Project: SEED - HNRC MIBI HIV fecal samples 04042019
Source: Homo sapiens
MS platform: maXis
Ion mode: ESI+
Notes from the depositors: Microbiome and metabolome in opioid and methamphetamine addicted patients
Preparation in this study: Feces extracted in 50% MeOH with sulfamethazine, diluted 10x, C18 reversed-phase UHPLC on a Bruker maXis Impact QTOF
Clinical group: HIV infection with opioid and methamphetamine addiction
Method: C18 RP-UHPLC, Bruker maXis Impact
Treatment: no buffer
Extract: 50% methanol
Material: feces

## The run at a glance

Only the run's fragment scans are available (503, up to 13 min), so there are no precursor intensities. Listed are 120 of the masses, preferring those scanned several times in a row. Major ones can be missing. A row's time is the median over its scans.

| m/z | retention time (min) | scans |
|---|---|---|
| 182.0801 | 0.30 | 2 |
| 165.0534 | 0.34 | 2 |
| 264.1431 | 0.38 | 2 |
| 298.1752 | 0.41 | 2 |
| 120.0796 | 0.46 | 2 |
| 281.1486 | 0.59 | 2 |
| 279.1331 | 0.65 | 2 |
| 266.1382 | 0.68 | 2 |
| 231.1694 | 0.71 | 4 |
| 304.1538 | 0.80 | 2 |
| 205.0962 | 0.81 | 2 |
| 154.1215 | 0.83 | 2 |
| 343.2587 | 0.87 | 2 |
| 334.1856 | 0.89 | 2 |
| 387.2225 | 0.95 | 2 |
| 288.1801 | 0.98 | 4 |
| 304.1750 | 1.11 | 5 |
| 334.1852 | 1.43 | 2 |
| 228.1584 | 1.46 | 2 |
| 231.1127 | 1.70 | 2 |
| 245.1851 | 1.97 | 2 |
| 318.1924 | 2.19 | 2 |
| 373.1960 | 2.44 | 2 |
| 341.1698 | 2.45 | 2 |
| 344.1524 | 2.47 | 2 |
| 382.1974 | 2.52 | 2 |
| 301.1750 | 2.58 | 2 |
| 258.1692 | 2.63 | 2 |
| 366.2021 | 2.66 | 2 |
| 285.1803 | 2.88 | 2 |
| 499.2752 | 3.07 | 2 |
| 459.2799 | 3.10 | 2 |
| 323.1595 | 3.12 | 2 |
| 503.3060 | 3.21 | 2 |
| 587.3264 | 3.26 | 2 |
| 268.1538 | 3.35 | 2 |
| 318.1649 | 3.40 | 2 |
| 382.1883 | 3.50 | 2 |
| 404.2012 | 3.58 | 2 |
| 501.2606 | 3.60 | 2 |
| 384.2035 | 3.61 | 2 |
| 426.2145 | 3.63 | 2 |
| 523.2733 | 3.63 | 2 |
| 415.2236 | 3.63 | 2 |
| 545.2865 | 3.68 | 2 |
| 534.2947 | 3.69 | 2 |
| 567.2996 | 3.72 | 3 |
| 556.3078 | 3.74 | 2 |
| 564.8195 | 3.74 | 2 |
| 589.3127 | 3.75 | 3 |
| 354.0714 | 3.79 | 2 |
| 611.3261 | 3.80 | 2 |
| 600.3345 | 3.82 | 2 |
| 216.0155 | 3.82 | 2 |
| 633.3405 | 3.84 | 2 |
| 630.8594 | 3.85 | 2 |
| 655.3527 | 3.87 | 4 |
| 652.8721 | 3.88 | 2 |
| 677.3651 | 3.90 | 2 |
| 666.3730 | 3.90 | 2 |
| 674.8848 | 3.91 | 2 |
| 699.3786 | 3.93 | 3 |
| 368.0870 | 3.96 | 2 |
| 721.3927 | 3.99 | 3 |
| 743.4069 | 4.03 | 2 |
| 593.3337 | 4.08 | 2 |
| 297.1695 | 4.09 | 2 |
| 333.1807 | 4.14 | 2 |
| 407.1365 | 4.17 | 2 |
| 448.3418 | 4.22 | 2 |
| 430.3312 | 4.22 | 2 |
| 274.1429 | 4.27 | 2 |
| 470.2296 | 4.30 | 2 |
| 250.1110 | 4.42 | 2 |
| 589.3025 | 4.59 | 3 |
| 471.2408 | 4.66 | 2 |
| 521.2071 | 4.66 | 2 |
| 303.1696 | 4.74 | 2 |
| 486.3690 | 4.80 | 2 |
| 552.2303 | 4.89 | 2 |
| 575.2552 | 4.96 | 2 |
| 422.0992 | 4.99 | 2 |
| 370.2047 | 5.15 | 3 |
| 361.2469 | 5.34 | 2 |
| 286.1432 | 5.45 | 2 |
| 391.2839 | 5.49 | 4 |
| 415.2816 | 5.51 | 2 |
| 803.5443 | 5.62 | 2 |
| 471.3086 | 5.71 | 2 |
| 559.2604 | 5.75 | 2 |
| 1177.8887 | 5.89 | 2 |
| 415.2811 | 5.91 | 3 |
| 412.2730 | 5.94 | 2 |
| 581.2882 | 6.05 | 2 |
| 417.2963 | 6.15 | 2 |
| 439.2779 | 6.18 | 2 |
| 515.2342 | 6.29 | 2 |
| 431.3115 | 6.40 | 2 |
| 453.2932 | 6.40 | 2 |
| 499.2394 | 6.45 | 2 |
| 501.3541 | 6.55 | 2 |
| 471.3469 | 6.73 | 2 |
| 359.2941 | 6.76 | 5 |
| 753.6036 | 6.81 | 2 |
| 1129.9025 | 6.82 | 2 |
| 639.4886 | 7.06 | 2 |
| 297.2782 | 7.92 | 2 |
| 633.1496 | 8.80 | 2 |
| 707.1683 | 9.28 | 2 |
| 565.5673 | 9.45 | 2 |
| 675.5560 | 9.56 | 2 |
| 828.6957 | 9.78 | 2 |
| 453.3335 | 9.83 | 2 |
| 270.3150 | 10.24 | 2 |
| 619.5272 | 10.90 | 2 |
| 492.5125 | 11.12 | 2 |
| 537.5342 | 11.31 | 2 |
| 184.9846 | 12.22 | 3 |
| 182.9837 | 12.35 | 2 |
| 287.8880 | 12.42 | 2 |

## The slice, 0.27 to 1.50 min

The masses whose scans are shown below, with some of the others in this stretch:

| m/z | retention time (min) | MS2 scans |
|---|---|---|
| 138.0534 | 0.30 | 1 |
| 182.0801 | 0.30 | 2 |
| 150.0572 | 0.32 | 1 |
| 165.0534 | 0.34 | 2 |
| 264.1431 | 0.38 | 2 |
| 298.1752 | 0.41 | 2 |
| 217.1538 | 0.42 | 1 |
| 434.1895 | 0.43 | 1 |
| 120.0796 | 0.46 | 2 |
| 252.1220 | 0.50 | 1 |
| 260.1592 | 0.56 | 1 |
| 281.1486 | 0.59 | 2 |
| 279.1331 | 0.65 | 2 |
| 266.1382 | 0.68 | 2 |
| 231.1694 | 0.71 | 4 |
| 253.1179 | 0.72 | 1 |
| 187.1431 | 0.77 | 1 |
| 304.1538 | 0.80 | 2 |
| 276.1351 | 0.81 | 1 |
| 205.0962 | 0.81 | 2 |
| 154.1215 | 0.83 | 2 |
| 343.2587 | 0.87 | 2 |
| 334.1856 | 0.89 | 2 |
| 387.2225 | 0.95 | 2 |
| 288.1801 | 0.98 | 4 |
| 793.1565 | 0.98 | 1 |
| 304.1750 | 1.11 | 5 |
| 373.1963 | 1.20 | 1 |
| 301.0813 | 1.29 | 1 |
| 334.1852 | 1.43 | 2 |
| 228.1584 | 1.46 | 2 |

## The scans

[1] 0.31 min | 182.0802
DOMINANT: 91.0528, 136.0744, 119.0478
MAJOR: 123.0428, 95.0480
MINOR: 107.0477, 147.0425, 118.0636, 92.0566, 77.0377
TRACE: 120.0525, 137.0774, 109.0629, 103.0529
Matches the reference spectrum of Tyrosine. Formula C9H11NO3, ion [M+H]+, structure C(c1ccc(O)cc1)C(N)C(=O)O. Compound class: Carboxylic acids and derivatives.
Annotated peaks: 77.0377 = C6H5+ phenyl; 91.0528 = C7H7+ benzyl/tropylium; 95.0480 = C6H7O+ from *c1ccc(O)cc1; 103.0529 = C8H7+ (CH5NO3 lost); 107.0477 = C7H7O+ hydroxybenzyl; 118.0636 = C8H8N+ (CH2O2 + H2O lost); 119.0478 = C8H7O+ (CH5NO2 lost); 123.0428 = C7H7O2+ (C2H5NO lost); 136.0744 = C8H10NO+ tyrosine immonium; 147.0425 = C9H7O2+ (H2O + NH3 lost)

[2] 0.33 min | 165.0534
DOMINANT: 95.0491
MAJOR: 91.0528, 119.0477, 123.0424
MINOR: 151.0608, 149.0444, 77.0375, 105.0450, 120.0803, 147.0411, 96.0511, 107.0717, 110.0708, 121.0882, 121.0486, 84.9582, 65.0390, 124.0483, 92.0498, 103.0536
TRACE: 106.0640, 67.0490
Appears at about the same time as scan 1, and the two masses fit one molecule, C9H11NO3, as [M+H]+ there and [M+H-NH3]+ here. Without that clue: Losses from the precursor: C2H2O to 123.0424, CH2O2 to 119.0477, C2H2O3 to 91.0528. Fragments with one fitting formula: 103.0536 C8H7+, 95.0491 C6H7O+, 91.0528 C7H7+, 77.0375 C6H5+. Often a marker: 91.0528 (benzyl or tropylium); isomers are possible.

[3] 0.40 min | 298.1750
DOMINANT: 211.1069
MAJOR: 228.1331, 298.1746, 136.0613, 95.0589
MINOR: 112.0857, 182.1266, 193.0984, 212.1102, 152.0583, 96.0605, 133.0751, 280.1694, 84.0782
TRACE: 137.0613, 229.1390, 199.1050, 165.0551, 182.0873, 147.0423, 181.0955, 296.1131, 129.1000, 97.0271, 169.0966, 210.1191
Likely formula C14H23N3O4 ([M+H]+, ion C14H24N3O4+). This scan alone may not settle the call.
Annotated peaks: 95.0589 = C5H7N2+; 112.0857 = C5H10N3+ (C9H14O4 lost); 133.0751 = C8H9N2+ (C6H15NO4 lost); 136.0613 = C7H8N2O+•; 182.1266 = C9H16N3O+ (C5H8O3 lost); 211.1069 = C10H15N2O3+ (C4H9NO lost); 228.1331 = C10H18N3O3+ (C4H6O lost); 298.1746 = C14H24N3O4+ (precursor)

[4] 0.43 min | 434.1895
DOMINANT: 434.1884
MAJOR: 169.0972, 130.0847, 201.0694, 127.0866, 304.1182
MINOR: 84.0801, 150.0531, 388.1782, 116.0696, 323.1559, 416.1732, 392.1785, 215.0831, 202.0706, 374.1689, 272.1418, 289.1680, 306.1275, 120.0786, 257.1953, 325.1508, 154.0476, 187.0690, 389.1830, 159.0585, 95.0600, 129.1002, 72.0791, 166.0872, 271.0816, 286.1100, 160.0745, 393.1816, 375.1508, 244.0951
Fragments with one fitting formula: 116.0696 C5H10NO2+, 95.0600 C5H7N2+, 84.0801 C5H10N+. Often a marker: 84.0801 (lysine or pipecolate immonium); isomers are possible.

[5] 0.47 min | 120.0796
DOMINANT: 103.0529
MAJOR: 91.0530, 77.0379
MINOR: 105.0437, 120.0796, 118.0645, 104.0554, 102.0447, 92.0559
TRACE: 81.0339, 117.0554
Losses from the precursor: NH3 to 103.0529. Fragments with one fitting formula: 118.0645 C8H8N+, 103.0529 C8H7+, 91.0530 C7H7+, 77.0379 C6H5+. Often a marker: 91.0530 (benzyl or tropylium); isomers are possible.

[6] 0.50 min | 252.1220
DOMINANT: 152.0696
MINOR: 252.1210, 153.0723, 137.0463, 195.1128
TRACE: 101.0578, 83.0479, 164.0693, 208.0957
Tentative composition C13H18NO4+.
Annotated peaks: 152.0696 = C8H10NO2+ (C5H8O2 lost); 252.1210 = C13H18NO4+ (precursor)

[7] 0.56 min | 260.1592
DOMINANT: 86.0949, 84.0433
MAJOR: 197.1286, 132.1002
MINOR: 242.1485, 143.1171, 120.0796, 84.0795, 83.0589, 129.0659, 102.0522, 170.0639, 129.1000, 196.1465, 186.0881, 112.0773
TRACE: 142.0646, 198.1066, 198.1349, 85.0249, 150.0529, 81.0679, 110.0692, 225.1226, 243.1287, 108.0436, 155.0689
Likely formula C11H21N3O4 ([M+H]+, ion C11H22N3O4+). Class: Carboxylic acids and derivatives. This scan alone may not settle the call.
Annotated peaks: 83.0589 = C4H7N2+ (C7H15NO4 lost); 84.0433 = C4H6NO+ (C7H16N2O3 lost); 84.0795 = C5H10N+ (C6H12N2O4 lost); 86.0949 = C5H12N+ (C6H10N2O4 lost); 108.0436 = C6H6NO+; 120.0796 = C8H10N+; 132.1002 = C6H14NO2+ (C5H8N2O2 lost); 142.0646 = C10H8N+; 143.1171 = C7H15N2O+ (C4H7NO3 lost); 150.0529 = C8H8NO2+; 155.0689 = C8H11O3+ (C3H11N3O lost); 242.1485 = C11H20N3O3+ (H2O lost)
Candidates for C11H21N3O4 [M+H]+, with the chance of each: Gln-Ile, CCC(C)C(NC(=O)C(N)CCC(N)=O)C(=O)O, p=8%; Gln-Leu, CC(C)CC(NC(=O)C(N)CCC(N)=O)C(=O)O, p=5%; other, p=87%

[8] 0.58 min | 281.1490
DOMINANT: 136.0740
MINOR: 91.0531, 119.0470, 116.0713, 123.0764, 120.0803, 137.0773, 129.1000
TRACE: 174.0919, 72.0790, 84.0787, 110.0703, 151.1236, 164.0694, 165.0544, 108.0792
[M+H]+ of C14H20N2O4; a weak lead is Tyrosyl-Valine, CC(C)C(NC(=O)C(N)Cc1ccc(O)cc1)C(=O)O or something close to it. Class: Carboxylic acids and derivatives. This scan alone may not settle the call.
Annotated peaks: 91.0531 = C7H7+ (C7H14N2O4 lost); 120.0803 = C8H10N+ (C6H11NO4 lost); 136.0740 = C8H10NO+ (C6H11NO3 lost)

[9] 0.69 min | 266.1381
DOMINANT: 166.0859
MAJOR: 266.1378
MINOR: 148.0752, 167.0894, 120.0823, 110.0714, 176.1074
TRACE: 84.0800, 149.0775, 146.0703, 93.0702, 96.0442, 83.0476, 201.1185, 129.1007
Tentative composition C14H20NO4+. This scan alone may not settle the call.
Annotated peaks: 84.0800 = C5H10N+ (C9H10O4 lost); 148.0752 = C9H10NO+ (C5H10O3 lost); 166.0859 = C9H12NO2+ (C5H8O2 lost); 266.1378 = C14H20NO4+ (precursor)

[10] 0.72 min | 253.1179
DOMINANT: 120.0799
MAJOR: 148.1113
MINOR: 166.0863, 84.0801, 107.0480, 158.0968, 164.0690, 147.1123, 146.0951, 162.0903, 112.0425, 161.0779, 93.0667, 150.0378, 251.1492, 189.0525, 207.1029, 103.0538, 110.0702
[M+H]+ of C12H16N2O4; a weak lead is Ser-phe, NC(CO)C(=O)NC(Cc1ccccc1)C(=O)O or something close to it. Class: Carboxylic acids and derivatives.
Annotated peaks: 84.0801 = C5H10N+ (C7H7NO4 lost); 103.0538 = C8H7+ (C4H10N2O4 lost); 107.0480 = C7H7O+ (C5H10N2O3 lost); 120.0799 = C8H10N+ (C4H7NO4 lost); 146.0951 = C10H12N+ (C2H5NO4 lost); 148.1113 = C10H14N+ (C2H3NO4 lost); 162.0903 = C10H12NO+ (C2H5NO3 lost); 164.0690 = C9H10NO2+ (C3H7NO2 lost); 189.0525 = C11H9O3+
Candidates for C12H16N2O4 [M+H]+, with the chance of each: Ser-phe, NC(CO)C(=O)NC(Cc1ccccc1)C(=O)O, p=38%; H-Phe-Ser-OH, NC(Cc1ccccc1)C(=O)NC(CO)C(=O)O, p=3%; other, p=59%

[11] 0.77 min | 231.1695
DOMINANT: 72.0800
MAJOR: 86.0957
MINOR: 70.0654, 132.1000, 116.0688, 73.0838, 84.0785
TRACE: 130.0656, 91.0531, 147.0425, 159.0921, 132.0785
[M+H]+ of C11H22N2O3; a weak lead is H-Ile-Val-OH, CCC(C)C(N)C(=O)NC(C(=O)O)C(C)C or something close to it. Class: Carboxylic acids and derivatives. This scan alone may not settle the call.
Annotated peaks: 70.0654 = C4H8N+ (C7H15NO3 lost); 72.0800 = C4H10N+ (C7H13NO3 lost); 86.0957 = C5H12N+ (C6H11NO3 lost); 116.0688 = C5H10NO2+ (C6H13NO lost); 132.1000 = C6H14NO2+ (C5H9NO lost)
Candidates for C11H22N2O3 [M+H]+, with the chance of each: H-Ile-Val-OH, CCC(C)C(N)C(=O)NC(C(=O)O)C(C)C, p=10%; Leucylvaline, CC(C)CC(N)C(=O)NC(C(=O)O)C(C)C, p=8%; other, p=82%

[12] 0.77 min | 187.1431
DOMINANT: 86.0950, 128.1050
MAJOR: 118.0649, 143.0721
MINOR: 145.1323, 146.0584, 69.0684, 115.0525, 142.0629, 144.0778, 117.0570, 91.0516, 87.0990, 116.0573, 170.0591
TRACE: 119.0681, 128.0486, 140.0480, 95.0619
[M+H]+ of C9H18N2O2; best candidate, uncertain: N-(5-acetamidopentyl)acetamide, CC(=O)NCCCCCNC(C)=O. Class: Carboxylic acids and derivatives.
Annotated peaks: 69.0684 = C5H9+ (C4H10N2O2 lost); 86.0950 = C5H12N+ (C4H7NO2 lost); 128.1050 = C7H14NO+ (C2H5NO lost); 145.1323 = C7H17N2O+ (C2H2O lost)
Candidates for C9H18N2O2 [M+H]+, with the chance of each: N-(5-acetamidopentyl)acetamide, CC(=O)NCCCCCNC(C)=O, p=65%; other, p=35%

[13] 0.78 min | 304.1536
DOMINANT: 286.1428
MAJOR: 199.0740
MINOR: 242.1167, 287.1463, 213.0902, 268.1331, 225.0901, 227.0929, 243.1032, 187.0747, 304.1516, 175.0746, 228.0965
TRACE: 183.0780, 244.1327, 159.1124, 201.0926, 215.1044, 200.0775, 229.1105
Composition C17H22NO4+; not identified further.

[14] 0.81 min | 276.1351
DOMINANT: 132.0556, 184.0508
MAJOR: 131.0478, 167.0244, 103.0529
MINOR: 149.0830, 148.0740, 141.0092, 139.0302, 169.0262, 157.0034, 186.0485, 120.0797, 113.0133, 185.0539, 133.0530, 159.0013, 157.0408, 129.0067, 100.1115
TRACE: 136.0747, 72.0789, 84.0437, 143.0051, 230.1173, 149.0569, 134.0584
Probably not a sample metabolite as such: calcium adduct ion, CaC10H24N2O4+.

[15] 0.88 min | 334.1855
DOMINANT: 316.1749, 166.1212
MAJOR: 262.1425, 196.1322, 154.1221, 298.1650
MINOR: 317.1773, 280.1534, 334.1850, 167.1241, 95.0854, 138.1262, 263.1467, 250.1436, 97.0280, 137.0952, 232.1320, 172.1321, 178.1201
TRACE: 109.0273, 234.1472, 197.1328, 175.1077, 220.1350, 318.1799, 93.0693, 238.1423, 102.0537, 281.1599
Likely formula C15H27NO7 ([M+H]+, ion C15H28NO7+).
Annotated peaks: 95.0854 = C7H11+; 97.0280 = C5H5O2+; 109.0273 = C6H5O2+; 137.0952 = C9H13O+ (C6H15NO6 lost); 138.1262 = C9H16N+ (C6H12O7 lost); 154.1221 = C9H16NO+ (C6H12O6 lost); 166.1212 = C10H16NO+ (C5H12O6 lost); 172.1321 = C9H18NO2+ (C6H10O5 lost); 196.1322 = C11H18NO2+ (C4H10O5 lost); 232.1320 = C14H18NO2+; 234.1472 = C14H20NO2+; 262.1425 = C15H20NO3+; 334.1850 = C15H28NO7+ (precursor)

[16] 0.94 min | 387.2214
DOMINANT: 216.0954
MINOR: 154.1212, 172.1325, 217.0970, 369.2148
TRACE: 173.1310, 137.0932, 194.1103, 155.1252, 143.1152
Fragments with one fitting formula: 172.1325 C9H18NO2+, 154.1212 C9H16NO+.

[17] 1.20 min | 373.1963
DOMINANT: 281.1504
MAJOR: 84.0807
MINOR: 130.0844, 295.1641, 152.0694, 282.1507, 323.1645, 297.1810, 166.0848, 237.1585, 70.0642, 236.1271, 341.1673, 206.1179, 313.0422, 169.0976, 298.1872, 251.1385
Tentative composition C17H29N2O7+. This ion alone may not settle the call.

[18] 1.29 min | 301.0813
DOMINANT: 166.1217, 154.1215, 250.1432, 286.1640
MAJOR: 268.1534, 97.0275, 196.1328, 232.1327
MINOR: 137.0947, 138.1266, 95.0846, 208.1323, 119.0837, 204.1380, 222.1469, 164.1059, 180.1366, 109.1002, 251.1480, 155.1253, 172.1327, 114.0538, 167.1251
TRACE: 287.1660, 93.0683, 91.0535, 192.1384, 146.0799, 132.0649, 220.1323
Fragments with one fitting formula: 114.0538 C5H8NO2+, 109.1002 C8H13+, 97.0275 C5H5O2+, 95.0846 C7H11+.

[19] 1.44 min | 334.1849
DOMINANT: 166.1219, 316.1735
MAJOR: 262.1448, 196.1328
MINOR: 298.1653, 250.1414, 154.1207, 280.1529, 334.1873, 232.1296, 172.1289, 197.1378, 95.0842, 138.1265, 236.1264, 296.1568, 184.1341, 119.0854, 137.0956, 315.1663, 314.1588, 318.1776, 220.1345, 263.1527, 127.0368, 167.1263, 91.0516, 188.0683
Likely formula C15H27NO7 ([M+H]+, ion C15H28NO7+).
Annotated peaks: 95.0842 = C7H11+; 119.0854 = C9H11+; 137.0956 = C9H13O+ (C6H15NO6 lost); 138.1265 = C9H16N+ (C6H12O7 lost); 154.1207 = C9H16NO+ (C6H12O6 lost); 166.1219 = C10H16NO+ (C5H12O6 lost); 236.1264 = C13H18NO3+; 250.1414 = C14H20NO3+; 280.1529 = C15H22NO4+ (3 H2O lost); 316.1735 = C15H26NO6+ (H2O lost); 334.1873 = C15H28NO7+ (precursor)

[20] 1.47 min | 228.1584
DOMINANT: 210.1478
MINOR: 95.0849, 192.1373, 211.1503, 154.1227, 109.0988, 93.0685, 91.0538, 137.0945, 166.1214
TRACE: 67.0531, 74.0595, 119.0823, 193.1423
Likely formula C12H21NO3 ([M+H]+, ion C12H22NO3+).
Annotated peaks: 67.0531 = C5H7+ (C7H15NO3 lost); 74.0595 = C3H8NO+ (C9H14O2 lost); 91.0538 = C7H7+; 93.0685 = C7H9+ (C5H13NO3 lost); 95.0849 = C7H11+ (C5H11NO3 lost); 137.0945 = C9H13O+ (C3H9NO2 lost); 166.1214 = C10H16NO+ (C2H6O2 lost); 192.1373 = C12H18NO+ (2 H2O lost); 210.1478 = C12H20NO2+ (H2O lost)

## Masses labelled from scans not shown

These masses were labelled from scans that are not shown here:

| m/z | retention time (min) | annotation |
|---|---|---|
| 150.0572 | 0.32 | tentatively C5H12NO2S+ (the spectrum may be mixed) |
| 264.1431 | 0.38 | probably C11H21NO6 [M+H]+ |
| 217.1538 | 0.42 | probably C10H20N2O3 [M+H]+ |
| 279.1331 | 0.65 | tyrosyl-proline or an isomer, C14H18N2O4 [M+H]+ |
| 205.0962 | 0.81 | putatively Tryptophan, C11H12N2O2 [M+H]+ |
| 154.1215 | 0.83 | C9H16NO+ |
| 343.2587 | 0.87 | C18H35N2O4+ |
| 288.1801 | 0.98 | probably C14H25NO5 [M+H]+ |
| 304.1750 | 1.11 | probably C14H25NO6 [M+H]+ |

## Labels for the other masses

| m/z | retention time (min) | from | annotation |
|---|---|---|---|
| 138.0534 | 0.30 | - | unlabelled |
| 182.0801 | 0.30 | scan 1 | putatively Tyrosine, C9H11NO3 [M+H]+ |
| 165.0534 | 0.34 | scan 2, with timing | probably [M+H-NH3]+ of the molecule that gives 182.0801 (putatively Tyrosine) |
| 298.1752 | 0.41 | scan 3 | probably C14H23N3O4 [M+H]+ |
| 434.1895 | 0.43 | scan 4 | unlabelled |
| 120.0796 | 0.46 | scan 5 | unlabelled |
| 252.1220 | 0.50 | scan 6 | tentatively C13H18NO4+ |
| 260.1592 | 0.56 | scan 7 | probably C11H21N3O4 [M+H]+ |
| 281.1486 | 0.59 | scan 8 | tentatively Tyrosyl-Valine or an isomer, C14H20N2O4 [M+H]+ |
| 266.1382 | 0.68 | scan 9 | tentatively C14H20NO4+ |
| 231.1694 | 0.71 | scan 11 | tentatively H-Ile-Val-OH or an isomer, C11H22N2O3 [M+H]+ |
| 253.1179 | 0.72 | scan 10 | tentatively Ser-phe or an isomer, C12H16N2O4 [M+H]+ |
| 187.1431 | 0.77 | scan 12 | tentatively N-(5-acetamidopentyl)acetamide, C9H18N2O2 [M+H]+ |
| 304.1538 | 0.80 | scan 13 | probably C17H22NO4+ |
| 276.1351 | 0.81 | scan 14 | probably a calcium adduct ion |
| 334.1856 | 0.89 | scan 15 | probably C15H27NO7 [M+H]+ |
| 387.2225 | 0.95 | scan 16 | unlabelled |
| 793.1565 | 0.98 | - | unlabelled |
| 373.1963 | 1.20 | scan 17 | tentatively C17H29N2O7+ |
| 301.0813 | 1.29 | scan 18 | unlabelled |
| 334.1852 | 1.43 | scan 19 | probably C15H27NO7 [M+H]+ |
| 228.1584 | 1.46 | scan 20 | probably C12H21NO3 [M+H]+ |

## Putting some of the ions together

- At 0.30 min, 2 masses probably come from one molecule, putatively Tyrosine (C9H11NO3): 182.0801 [M+H]+ and 165.0534 [M+H-NH3]+.